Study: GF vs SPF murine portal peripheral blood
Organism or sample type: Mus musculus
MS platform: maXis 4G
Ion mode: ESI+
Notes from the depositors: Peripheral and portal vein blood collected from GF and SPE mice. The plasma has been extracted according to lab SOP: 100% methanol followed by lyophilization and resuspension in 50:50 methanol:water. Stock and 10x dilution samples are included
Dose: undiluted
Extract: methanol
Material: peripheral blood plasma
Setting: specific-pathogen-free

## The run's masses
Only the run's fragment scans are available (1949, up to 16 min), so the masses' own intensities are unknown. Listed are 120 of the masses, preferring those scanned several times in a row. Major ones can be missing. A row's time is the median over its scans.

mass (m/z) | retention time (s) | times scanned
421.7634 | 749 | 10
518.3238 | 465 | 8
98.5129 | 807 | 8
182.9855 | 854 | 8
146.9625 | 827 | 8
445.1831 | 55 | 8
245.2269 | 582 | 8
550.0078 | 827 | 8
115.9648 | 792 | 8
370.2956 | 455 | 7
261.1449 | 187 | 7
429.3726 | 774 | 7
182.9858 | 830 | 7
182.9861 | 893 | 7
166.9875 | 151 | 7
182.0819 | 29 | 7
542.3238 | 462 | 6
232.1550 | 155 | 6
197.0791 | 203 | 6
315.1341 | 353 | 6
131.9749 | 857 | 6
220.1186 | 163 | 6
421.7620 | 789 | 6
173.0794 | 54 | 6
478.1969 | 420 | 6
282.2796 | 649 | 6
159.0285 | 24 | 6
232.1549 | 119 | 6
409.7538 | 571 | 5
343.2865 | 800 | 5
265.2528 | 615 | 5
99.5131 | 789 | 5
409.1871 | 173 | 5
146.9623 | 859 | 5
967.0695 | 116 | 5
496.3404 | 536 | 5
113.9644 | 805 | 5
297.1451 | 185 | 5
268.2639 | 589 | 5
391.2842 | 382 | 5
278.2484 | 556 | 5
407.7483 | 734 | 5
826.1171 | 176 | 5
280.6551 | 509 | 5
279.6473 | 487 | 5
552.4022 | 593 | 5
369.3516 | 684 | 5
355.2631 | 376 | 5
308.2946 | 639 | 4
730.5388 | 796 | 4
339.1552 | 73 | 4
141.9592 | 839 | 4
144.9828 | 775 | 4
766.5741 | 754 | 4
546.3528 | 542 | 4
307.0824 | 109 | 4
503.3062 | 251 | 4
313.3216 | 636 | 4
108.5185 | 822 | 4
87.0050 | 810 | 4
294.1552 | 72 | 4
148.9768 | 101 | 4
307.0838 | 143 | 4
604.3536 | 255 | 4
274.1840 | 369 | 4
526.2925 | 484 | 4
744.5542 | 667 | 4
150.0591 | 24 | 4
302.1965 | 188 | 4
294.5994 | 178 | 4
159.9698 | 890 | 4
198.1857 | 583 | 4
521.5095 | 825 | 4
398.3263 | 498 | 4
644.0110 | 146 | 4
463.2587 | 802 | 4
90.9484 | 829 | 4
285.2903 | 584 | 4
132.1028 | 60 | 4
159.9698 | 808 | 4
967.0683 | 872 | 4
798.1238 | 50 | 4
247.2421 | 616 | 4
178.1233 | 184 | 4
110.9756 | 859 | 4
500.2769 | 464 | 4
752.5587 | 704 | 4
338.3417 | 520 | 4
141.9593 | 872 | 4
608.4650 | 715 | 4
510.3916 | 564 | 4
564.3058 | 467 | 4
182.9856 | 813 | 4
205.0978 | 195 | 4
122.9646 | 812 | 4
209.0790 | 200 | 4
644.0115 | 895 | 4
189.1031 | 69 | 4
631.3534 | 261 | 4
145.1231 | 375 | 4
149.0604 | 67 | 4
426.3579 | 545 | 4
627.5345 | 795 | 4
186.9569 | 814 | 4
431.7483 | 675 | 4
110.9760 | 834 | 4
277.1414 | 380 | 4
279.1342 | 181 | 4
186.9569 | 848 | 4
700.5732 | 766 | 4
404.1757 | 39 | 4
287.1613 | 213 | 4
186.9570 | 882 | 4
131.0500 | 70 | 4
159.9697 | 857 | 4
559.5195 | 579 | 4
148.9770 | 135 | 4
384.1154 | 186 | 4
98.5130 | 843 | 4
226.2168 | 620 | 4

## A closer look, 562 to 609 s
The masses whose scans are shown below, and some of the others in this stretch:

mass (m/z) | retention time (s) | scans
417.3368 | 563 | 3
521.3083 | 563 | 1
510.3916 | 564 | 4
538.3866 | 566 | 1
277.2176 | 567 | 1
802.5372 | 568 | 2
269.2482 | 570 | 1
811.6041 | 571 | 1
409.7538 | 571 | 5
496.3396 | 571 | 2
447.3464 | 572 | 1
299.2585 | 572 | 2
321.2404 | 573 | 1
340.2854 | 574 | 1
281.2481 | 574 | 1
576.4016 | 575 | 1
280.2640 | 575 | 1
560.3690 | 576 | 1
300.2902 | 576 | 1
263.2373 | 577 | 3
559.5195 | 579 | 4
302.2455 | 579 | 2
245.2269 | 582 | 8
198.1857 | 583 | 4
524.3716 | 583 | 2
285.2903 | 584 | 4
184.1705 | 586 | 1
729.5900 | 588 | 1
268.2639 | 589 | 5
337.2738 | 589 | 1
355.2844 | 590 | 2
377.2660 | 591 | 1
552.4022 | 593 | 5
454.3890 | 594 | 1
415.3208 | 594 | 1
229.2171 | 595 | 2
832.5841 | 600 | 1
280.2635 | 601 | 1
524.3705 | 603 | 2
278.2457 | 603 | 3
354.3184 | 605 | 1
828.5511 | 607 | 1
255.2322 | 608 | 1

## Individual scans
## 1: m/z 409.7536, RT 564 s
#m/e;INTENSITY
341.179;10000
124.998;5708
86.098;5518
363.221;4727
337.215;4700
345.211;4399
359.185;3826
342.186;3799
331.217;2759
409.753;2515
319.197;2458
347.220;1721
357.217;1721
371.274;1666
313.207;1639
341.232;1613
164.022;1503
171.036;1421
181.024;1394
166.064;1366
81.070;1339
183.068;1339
Low-mass fragments fit 81.070 C6H9+. No confident formula. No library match.

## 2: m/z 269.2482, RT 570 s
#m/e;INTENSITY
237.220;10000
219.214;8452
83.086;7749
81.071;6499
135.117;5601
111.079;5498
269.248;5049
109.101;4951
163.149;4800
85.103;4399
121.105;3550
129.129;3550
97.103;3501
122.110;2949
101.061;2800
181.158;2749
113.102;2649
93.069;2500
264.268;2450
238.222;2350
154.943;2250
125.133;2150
Composition C17H33O2+; not identified further.

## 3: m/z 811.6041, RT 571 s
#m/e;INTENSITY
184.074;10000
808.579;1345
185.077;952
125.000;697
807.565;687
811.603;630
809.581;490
Probably PC 38:4, C46H84NO8P, as [M+H]+. The selected precursor is its M+1 isotope peak.

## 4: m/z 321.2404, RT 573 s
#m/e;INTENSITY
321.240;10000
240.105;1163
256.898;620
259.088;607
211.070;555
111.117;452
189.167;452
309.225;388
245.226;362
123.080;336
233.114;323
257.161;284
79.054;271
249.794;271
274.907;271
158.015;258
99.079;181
Composition C18H34NaO3+; not identified further. This ion alone may not settle the call.

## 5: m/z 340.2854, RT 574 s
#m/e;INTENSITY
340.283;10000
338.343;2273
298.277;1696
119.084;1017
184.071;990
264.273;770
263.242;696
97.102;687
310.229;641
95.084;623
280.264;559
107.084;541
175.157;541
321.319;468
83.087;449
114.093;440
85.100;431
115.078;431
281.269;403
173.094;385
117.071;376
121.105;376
Neutral losses: C2H2O to 298.277. Low-mass fragments fit 117.071 C9H9+, 97.102 C7H13+. No confident formula. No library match.

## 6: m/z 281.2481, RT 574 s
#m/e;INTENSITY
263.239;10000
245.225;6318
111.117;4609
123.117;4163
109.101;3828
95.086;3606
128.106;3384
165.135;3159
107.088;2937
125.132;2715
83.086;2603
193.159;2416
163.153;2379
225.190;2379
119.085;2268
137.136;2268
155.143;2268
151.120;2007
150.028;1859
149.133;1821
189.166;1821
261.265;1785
Composition C18H33O2+; not identified further.

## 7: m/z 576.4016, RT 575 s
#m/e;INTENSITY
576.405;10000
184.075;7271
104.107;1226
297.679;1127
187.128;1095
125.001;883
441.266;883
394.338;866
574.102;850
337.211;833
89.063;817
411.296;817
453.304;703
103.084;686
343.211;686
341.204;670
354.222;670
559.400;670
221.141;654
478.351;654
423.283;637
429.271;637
[M+H]+ of LPC 22:2, C30H58NO7P (rule-based lipid annotation). Double-bond position and branching are not determined.
Fragment ions:
576.405: precursor
184.075: C5H15NO4P+
125.001: C2H6O4P+
104.107: C5H14NO+

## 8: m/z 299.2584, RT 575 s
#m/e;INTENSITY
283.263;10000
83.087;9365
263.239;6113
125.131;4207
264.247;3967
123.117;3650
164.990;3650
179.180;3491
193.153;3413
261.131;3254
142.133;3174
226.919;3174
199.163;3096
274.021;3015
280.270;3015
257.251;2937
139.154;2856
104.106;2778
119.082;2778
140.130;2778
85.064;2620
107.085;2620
Composition C18H35O3+; not identified further. Some main peaks are unassigned, so the spectrum may be mixed.

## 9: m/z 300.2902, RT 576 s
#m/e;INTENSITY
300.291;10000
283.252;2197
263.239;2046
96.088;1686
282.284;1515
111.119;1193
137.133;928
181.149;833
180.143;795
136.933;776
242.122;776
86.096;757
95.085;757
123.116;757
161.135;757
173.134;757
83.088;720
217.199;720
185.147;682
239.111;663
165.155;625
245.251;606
Composition C18H38NO2+; not identified further.

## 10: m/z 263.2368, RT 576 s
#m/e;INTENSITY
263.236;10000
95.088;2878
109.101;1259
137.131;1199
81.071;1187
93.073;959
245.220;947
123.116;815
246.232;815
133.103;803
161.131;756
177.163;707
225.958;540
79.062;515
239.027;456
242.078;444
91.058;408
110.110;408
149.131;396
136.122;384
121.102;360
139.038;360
Low-mass fragments fit 133.103 C10H13+, 121.102 C9H13+, 109.101 C8H13+. No confident formula. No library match.

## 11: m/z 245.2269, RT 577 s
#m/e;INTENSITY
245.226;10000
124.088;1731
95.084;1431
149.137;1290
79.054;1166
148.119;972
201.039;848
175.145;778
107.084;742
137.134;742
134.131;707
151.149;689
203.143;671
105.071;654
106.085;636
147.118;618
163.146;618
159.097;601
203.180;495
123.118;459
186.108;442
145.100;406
Low-mass fragments fit 151.149 C11H19+, 147.118 C11H15+, 137.134 C10H17+. No confident formula. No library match.

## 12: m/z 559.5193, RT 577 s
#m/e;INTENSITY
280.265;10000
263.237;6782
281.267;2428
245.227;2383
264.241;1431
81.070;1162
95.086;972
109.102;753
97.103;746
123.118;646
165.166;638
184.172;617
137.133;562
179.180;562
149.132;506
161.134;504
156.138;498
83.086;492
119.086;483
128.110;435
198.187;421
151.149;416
Composition C36H67N2O2+; not identified further.
Fragment ions:
280.265: C18H34NO+
263.237: C18H31O+
245.227: C18H29+
198.187: C12H24NO+
179.180: C13H23+
151.149: C11H19+
149.132: C11H17+
137.133: C10H17+
119.086: C9H11+
109.102: C8H13+
95.086: C7H11+
83.086: C6H11+
81.070: C6H9+

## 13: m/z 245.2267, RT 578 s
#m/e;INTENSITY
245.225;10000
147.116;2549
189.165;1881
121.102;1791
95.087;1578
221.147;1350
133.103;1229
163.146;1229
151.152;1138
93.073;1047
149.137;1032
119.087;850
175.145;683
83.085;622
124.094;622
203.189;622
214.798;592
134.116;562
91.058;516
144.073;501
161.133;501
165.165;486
Neutral losses: C4H8 to 189.165. Low-mass fragments fit 165.165 C12H21+, 161.133 C12H17+, 121.102 C9H13+, 119.087 C9H11+, 95.087 C7H11+, 83.085 C6H11+. No confident formula. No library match.

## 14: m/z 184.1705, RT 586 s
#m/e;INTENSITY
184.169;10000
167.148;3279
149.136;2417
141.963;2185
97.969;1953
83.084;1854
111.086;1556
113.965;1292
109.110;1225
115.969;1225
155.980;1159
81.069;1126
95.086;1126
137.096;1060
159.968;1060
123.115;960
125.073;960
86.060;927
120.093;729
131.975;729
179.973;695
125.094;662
Ion formula probably C11H22NO+. A better scan would help confirm this.

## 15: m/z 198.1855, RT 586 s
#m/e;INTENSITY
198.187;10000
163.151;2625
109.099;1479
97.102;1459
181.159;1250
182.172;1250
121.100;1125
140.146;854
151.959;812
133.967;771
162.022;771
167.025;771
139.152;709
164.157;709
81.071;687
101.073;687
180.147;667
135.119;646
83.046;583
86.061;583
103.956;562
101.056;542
Ion formula probably C12H24NO+.

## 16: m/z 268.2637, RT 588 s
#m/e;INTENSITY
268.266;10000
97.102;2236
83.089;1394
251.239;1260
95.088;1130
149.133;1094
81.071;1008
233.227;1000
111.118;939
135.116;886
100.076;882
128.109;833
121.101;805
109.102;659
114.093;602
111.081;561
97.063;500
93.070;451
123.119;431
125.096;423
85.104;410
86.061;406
Composition C17H34NO+; not identified further.
Fragment ions:
268.266: precursor
251.239: C17H31O+
233.227: C17H29+
125.096: C8H13O+
121.101: C9H13+
111.118: C8H15+
111.081: C7H11O+
109.102: C8H13+
100.076: C5H10NO+
97.102: C7H13+
93.070: C7H9+
86.061: C4H8NO+

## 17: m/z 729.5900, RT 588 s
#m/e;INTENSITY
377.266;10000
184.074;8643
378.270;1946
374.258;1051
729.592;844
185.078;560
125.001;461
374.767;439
SM 36:2;O2, C41H81N2O6P, [M+H]+; sphingomyelin by its class-specific fragments.
Fragment ions:
729.592: precursor
184.074: C5H15NO4P+
125.001: C2H6O4P+

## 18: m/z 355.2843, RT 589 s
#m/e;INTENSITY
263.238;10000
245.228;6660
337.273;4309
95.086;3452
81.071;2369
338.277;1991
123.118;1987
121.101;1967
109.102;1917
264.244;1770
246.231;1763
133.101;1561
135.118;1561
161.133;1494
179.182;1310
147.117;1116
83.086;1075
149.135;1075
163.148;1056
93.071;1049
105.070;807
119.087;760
Lipid MG 18:2 (C21H38O4, [M+H]+), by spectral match. Double-bond position and branching are not determined. Compound class: monoacylglycerol.
Fragment ions:
263.238: C18H31O+
245.228: C18H29+
163.148: C12H19+
161.133: C12H17+
147.117: C11H15+
135.118: C10H15+
133.101: C10H13+
123.118: C9H15+
121.101: C9H13+
119.087: C9H11+
109.102: C8H13+
105.070: C8H9+
95.086: C7H11+
93.071: C7H9+
83.086: C6H11+
81.071: C6H9+

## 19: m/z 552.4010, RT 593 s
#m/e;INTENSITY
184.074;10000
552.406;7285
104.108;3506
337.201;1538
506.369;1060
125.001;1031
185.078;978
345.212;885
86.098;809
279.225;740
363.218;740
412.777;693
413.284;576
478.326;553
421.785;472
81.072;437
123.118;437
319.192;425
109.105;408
lysophosphatidylcholine; LPC 20:0; C28H58NO7P; [M+H]+. The spectrum gives chain length, not branching or attachment site.
Fragment ions:
552.406: precursor
184.074: C5H15NO4P+
125.001: C2H6O4P+
123.118: C9H15+
104.108: C5H14NO+
86.098: C5H12N+

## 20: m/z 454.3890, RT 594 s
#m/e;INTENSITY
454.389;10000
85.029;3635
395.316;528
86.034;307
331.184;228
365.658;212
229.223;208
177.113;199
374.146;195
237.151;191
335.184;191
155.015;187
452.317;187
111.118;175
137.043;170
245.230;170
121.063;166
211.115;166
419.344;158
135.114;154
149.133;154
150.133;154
Composition C27H52NO4+; not identified further. Likely class: Fatty Acyls.
Fragment ions:
454.389: precursor
395.316: C24H43O4+
237.151: C14H21O3+
149.133: C11H17+
111.118: C8H15+
85.029: C4H5O2+

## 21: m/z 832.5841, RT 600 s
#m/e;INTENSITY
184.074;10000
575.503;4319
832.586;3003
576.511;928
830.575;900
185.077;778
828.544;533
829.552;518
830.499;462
Ion C48H83NO8P+, likely [M+H]+ of C48H82NO8P; structure open.
Fragment ions:
832.586: precursor
184.074: C5H15NO4P+

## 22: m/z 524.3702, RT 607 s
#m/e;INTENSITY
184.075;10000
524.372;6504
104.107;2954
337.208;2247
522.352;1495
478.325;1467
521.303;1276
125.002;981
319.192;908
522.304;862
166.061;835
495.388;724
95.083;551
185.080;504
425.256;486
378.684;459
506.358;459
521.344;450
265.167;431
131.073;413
Fragments are those of a lysophosphatidylcholine. Mass fits LPC 18:0, C26H54NO7P, as [M+H]+.
Fragment ions:
524.372: precursor
184.075: C5H15NO4P+
104.107: C5H14NO+

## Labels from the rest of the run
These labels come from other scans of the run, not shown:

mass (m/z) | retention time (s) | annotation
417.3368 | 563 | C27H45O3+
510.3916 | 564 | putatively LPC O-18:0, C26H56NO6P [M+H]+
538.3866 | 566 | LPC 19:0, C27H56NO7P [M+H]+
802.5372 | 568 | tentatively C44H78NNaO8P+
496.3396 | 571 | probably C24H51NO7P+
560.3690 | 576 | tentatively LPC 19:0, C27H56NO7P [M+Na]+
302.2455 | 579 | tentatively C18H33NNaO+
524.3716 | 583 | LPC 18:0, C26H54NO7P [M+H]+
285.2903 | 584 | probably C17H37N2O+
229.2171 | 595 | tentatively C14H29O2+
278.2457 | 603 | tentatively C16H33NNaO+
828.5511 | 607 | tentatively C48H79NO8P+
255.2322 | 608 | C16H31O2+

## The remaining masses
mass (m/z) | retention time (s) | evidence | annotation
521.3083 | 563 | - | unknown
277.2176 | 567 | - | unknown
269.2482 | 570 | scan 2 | probably C17H33O2+
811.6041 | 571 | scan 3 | perhaps an isotope peak of C46H85NO8P+
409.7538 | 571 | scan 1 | unknown
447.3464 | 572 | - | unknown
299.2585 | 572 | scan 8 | probably C18H35O3+ (the spectrum may be mixed)
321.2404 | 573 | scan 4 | probably C18H34NaO3+
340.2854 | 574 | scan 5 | unknown
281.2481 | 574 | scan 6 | probably C18H33O2+
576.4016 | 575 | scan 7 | LPC 22:2, C30H58NO7P [M+H]+
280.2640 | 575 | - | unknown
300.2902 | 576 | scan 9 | probably C18H38NO2+
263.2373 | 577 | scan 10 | unknown
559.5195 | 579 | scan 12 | C36H67N2O2+
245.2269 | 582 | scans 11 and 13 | unknown
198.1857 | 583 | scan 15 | tentatively C12H24NO+
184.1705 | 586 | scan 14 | tentatively C11H22NO+
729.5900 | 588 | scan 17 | SM 36:2;O2, C41H81N2O6P [M+H]+
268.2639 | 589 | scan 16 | C17H34NO+
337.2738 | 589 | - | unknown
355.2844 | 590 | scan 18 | putatively MG 18:2, C21H38O4 [M+H]+
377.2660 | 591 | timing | probably [M+Na]+ of the molecule that gives 355.2844 (putatively MG 18:2)
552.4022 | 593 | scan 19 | LPC 20:0, C28H58NO7P [M+H]+
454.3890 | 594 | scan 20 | C27H52NO4+
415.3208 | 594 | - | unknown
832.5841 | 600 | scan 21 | probably C48H82NO8P [M+H]+
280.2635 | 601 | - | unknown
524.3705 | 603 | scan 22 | LPC 18:0, C26H54NO7P [M+H]+
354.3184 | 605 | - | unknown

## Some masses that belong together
- At 590 s, 2 masses probably come from one molecule, putatively MG 18:2 (C21H38O4): 355.2844 [M+H]+ and 377.2660 [M+Na]+.